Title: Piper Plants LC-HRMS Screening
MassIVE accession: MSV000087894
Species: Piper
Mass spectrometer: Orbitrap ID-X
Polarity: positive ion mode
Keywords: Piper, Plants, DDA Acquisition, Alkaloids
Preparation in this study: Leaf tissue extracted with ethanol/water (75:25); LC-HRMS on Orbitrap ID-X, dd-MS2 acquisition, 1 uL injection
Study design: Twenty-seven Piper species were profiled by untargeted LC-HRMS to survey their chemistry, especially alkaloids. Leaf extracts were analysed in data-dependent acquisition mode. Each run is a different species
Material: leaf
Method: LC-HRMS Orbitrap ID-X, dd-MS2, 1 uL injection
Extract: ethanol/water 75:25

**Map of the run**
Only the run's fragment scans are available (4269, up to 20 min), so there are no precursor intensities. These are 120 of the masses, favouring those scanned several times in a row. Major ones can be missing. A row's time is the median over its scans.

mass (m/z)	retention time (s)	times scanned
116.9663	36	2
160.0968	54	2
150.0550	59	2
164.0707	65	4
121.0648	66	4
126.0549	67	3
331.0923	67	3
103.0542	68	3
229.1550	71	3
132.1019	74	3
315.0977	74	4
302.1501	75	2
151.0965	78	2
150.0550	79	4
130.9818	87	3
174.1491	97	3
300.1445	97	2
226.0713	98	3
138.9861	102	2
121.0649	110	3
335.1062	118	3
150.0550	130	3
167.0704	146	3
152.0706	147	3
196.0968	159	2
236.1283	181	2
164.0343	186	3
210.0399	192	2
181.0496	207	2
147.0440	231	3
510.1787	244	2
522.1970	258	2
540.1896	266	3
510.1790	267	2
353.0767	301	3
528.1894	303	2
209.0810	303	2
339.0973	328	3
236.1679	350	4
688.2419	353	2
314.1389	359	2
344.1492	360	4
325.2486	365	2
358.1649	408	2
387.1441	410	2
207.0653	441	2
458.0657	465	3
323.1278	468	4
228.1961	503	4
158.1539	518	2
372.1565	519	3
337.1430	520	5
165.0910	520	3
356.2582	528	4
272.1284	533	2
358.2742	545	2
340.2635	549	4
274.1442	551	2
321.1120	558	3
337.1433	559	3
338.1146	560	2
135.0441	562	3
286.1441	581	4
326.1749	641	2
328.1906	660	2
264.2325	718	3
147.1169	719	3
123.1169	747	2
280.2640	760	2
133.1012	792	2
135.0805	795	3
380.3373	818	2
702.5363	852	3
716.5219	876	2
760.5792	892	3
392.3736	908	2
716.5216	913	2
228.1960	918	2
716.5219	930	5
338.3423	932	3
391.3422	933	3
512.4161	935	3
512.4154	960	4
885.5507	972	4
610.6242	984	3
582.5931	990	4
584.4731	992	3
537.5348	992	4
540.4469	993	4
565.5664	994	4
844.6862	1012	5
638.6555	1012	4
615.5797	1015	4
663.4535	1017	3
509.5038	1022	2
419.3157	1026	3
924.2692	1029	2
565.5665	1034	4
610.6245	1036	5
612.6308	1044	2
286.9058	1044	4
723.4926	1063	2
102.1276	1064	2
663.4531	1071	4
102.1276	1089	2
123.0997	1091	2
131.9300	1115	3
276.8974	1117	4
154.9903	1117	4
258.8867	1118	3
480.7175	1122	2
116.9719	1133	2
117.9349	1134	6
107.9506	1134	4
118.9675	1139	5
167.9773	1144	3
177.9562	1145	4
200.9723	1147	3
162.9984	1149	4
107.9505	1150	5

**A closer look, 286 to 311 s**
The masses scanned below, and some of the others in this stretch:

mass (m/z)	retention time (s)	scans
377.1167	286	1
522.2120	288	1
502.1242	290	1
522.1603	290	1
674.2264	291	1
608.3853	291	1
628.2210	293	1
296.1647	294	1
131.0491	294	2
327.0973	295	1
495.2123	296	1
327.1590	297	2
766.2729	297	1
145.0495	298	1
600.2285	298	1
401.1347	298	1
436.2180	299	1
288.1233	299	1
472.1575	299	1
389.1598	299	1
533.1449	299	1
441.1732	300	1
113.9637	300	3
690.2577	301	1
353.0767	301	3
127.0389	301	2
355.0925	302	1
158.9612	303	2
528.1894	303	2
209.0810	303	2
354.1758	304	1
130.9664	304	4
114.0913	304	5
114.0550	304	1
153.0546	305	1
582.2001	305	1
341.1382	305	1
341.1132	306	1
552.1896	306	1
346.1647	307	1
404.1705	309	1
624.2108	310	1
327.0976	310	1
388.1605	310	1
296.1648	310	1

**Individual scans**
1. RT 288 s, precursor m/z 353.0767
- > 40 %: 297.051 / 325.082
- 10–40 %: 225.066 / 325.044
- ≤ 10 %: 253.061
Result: Ranked ion formulas (unconfirmed): C18H13N2O6+, score 0.81. The first would be C18H12N2O6 as [M+H]+. Assuming C18H13N2O6+: peaks explained: 325.082 C17H13N2O5+, 325.044 C16H9N2O6+, 297.051 C15H9N2O5+, 253.061 C14H9N2O3+, 225.066 C13H9N2O2+. Losses from the precursor: CO to 325.082, C2H4 to 325.044.

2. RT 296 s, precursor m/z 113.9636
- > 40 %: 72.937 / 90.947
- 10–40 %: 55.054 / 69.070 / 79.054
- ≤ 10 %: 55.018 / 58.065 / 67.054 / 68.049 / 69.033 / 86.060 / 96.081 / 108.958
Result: Probably not a sample metabolite as such: iron adduct ion, FeC2H4NO+. Confidence 0.97.

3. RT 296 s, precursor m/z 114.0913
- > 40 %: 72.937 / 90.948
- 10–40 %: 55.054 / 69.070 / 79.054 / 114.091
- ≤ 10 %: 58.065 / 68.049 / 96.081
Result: The ion is C6H12NO+. Some main peaks are unassigned, so the spectrum may be mixed.

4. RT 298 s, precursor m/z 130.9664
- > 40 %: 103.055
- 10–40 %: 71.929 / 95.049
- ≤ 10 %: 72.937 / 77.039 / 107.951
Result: Reads as inorganic or metal-containing ion. This scan alone may not settle the call. Confidence 0.78.

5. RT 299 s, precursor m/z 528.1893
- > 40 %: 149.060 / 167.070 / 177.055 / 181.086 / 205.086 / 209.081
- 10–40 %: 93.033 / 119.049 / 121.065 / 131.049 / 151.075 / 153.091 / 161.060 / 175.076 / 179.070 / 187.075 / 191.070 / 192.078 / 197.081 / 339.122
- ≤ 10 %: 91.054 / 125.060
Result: Ion formula probably C24H34NO10S+. Confidence 0.74.
Assigned peaks:
  209.081 C11H13O4+
  205.086 C12H13O3+
  197.081 C10H13O4+
  192.078 C11H12O3+•
  191.070 C11H11O3+
  187.075 C12H11O2+
  181.086 C10H13O3+
  179.070 C10H11O3+
  177.055 C10H9O3+
  175.076 C11H11O2+
  167.070 C9H11O3+
  161.060 C10H9O2+
  153.091 C9H13O2+
  151.075 C9H11O2+
  149.060 C9H9O2+
  131.049 C9H7O+
  125.060 C7H9O2+
  121.065 C8H9O+
  119.049 C8H7O+
  93.033 C6H5O+
  91.054 C7H7+

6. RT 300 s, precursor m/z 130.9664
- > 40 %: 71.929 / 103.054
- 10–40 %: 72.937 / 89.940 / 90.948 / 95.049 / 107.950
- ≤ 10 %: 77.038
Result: Reads as inorganic or metal-containing ion. This scan alone may not settle the call. Confidence 0.78.

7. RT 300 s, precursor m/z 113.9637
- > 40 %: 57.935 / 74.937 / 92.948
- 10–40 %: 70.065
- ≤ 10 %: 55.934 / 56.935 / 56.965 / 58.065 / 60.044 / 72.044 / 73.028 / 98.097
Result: Reads as inorganic or metal-containing ion. Confidence 0.80.

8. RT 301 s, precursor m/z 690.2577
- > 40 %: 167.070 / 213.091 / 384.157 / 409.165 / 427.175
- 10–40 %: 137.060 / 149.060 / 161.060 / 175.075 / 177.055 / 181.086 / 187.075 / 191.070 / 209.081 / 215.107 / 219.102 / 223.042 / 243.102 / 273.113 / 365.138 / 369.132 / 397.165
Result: Ranked ion formulas (unconfirmed): C36H41N3O9P+, score 0.14. Fragments with one fitting formula: 167.070 C9H11O3+, 137.060 C8H9O2+.

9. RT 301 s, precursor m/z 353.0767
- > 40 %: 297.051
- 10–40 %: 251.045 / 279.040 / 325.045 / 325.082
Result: Ranked ion formulas (unconfirmed): C18H13N2O6+, score 0.77. The first would be C18H12N2O6 as [M+H]+. Assuming C18H13N2O6+: assigned ions: 325.082 C17H13N2O5+, 325.045 C16H9N2O6+, 297.051 C15H9N2O5+. Losses from the precursor: C2H4 to 325.045.

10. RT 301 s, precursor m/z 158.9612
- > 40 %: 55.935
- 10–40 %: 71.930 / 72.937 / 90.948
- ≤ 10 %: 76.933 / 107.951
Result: Reads as inorganic or metal-containing ion. Confidence 0.80.

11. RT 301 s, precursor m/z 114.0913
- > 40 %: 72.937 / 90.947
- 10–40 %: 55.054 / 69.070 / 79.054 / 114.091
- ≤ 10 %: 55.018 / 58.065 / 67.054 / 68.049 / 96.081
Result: The ion is C6H12NO+. Some main peaks are unassigned, so the spectrum may be mixed.

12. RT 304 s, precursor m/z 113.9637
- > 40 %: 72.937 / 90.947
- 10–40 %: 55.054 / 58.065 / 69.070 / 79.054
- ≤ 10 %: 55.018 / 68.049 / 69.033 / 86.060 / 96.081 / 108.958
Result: Probably not a sample metabolite as such: iron adduct ion, FeC2H4NO+. Confidence 0.97.

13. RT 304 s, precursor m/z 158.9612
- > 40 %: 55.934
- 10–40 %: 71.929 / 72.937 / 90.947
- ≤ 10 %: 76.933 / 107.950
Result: Reads as inorganic or metal-containing ion. Confidence 0.80.

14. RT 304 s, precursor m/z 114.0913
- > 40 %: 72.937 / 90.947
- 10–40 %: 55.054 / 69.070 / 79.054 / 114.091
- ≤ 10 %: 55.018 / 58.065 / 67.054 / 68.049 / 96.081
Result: The ion is C6H12NO+. Some main peaks are unassigned, so the spectrum may be mixed.

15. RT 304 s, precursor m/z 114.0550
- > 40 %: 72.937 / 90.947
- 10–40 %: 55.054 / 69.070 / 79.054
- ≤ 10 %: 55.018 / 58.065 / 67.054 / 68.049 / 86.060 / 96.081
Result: Ion formula probably C5H8NO2+. Some main peaks are unassigned, so the spectrum may be mixed.

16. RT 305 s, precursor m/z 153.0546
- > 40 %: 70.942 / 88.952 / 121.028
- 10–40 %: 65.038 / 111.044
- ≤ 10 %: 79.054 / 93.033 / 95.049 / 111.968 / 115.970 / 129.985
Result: The ion is C8H9O3+. Some main peaks are unassigned, so the spectrum may be mixed.

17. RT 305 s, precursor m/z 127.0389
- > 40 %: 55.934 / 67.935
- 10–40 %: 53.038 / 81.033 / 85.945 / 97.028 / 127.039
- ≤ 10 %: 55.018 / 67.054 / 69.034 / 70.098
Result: The ion is C6H7O3+. Some main peaks are unassigned, so the spectrum may be mixed.

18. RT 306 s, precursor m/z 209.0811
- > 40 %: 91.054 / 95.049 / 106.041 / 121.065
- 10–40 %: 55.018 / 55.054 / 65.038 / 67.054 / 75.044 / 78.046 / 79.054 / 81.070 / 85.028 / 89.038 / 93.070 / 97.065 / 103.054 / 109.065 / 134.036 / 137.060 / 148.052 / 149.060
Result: The ion is C11H13O4+. Confidence 1.00.
Assigned peaks:
  149.060 C9H9O2+ loss of C2H4O2
  148.052 C9H8O2+•
  137.060 C8H9O2+ loss of C3H4O2
  134.036 C8H6O2+•
  121.065 C8H9O+ loss of C3H4O3
  109.065 C7H9O+ loss of C4H4O3
  106.041 C7H6O+•
  103.054 C8H7+ loss of C3H6O4
  97.065 C6H9O+ loss of C5H4O3
  95.049 C6H7O+ loss of C5H6O3
  93.070 C7H9+ loss of C4H4O4
  91.054 C7H7+ loss of C4H6O4
  89.038 C7H5+ loss of C4H8O4
  85.028 C4H5O2+ loss of C7H8O2
  81.070 C6H9+ loss of C5H4O4
  79.054 C6H7+ loss of C5H6O4
  78.046 C6H6+•
  75.044 C3H7O2+ loss of C8H6O2
  67.054 C5H7+ loss of C6H6O4
  65.038 C5H5+ loss of C6H8O4
  55.054 C4H7+ loss of C7H6O4
  55.018 C3H3O+ loss of C8H10O3

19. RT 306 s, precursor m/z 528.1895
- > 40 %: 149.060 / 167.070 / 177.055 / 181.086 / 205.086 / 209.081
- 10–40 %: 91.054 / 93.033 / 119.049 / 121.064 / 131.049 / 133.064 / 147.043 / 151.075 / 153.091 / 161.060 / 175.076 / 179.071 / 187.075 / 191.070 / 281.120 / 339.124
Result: Ion formula probably C24H34NO10S+. Confidence 0.74.
Assigned peaks:
  281.120 C15H21O3S+
  209.081 C11H13O4+
  205.086 C12H13O3+
  191.070 C11H11O3+
  187.075 C12H11O2+
  181.086 C10H13O3+
  179.071 C10H11O3+
  177.055 C10H9O3+
  175.076 C11H11O2+
  167.070 C9H11O3+
  161.060 C10H9O2+
  153.091 C9H13O2+
  151.075 C9H11O2+
  149.060 C9H9O2+
  147.043 C9H7O2+
  133.064 C9H9O+
  131.049 C9H7O+
  121.064 C8H9O+
  119.049 C8H7O+
  93.033 C6H5O+
  91.054 C7H7+

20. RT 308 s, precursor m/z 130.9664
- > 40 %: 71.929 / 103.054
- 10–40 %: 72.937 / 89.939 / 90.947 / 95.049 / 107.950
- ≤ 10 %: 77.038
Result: Reads as inorganic or metal-containing ion. Confidence 0.80.

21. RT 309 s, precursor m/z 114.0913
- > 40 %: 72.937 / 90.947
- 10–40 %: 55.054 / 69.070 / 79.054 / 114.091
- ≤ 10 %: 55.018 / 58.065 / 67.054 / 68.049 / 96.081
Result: The ion is C6H12NO+. Some main peaks are unassigned, so the spectrum may be mixed.

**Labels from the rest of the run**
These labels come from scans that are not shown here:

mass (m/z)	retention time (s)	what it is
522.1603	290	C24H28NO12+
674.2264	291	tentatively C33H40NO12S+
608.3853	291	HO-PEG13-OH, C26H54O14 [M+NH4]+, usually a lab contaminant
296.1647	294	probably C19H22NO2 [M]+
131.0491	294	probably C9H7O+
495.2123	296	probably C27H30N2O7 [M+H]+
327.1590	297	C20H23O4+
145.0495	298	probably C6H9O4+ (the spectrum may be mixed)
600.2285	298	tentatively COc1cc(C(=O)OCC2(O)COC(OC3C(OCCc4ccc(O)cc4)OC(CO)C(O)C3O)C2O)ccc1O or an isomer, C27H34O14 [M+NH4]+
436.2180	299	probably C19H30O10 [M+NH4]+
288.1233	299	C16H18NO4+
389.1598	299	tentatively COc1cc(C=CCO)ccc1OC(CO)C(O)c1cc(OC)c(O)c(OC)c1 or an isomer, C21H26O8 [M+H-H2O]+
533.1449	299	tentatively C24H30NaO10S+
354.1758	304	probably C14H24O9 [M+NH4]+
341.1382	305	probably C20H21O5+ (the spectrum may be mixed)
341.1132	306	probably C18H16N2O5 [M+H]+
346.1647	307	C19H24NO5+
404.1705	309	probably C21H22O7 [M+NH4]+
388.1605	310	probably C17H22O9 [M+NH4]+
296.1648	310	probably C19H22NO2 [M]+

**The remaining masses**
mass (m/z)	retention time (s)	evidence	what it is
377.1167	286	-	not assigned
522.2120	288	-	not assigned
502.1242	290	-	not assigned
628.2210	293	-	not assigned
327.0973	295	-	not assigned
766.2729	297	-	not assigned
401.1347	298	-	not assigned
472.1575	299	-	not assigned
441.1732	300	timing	probably [M+Na]+ of the molecule that gives 436.2180 (C19H30O10)
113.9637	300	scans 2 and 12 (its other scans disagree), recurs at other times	probably an iron adduct ion (perhaps background, or a peak's tail)
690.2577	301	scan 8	not assigned
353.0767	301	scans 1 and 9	not assigned
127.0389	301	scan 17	probably C6H7O3+ (the spectrum may be mixed)
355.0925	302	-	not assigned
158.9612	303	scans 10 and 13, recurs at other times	probably an inorganic or metal-containing ion (perhaps background, or a peak's tail)
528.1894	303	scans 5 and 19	tentatively C24H34NO10S+
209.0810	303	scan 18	C11H13O4+
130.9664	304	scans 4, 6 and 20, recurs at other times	probably an inorganic or metal-containing ion (perhaps background, or a peak's tail)
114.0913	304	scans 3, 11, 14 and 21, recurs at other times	probably C6H12NO+ (the spectrum may be mixed) (perhaps background, or a peak's tail)
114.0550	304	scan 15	tentatively C5H8NO2+ (the spectrum may be mixed)
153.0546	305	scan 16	probably C8H9O3+ (the spectrum may be mixed)
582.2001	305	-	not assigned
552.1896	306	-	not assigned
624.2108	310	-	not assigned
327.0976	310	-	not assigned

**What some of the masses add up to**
- At 299 s, 2 masses probably come from one molecule, C19H30O10: 436.2180 [M+NH4]+ and 441.1732 [M+Na]+.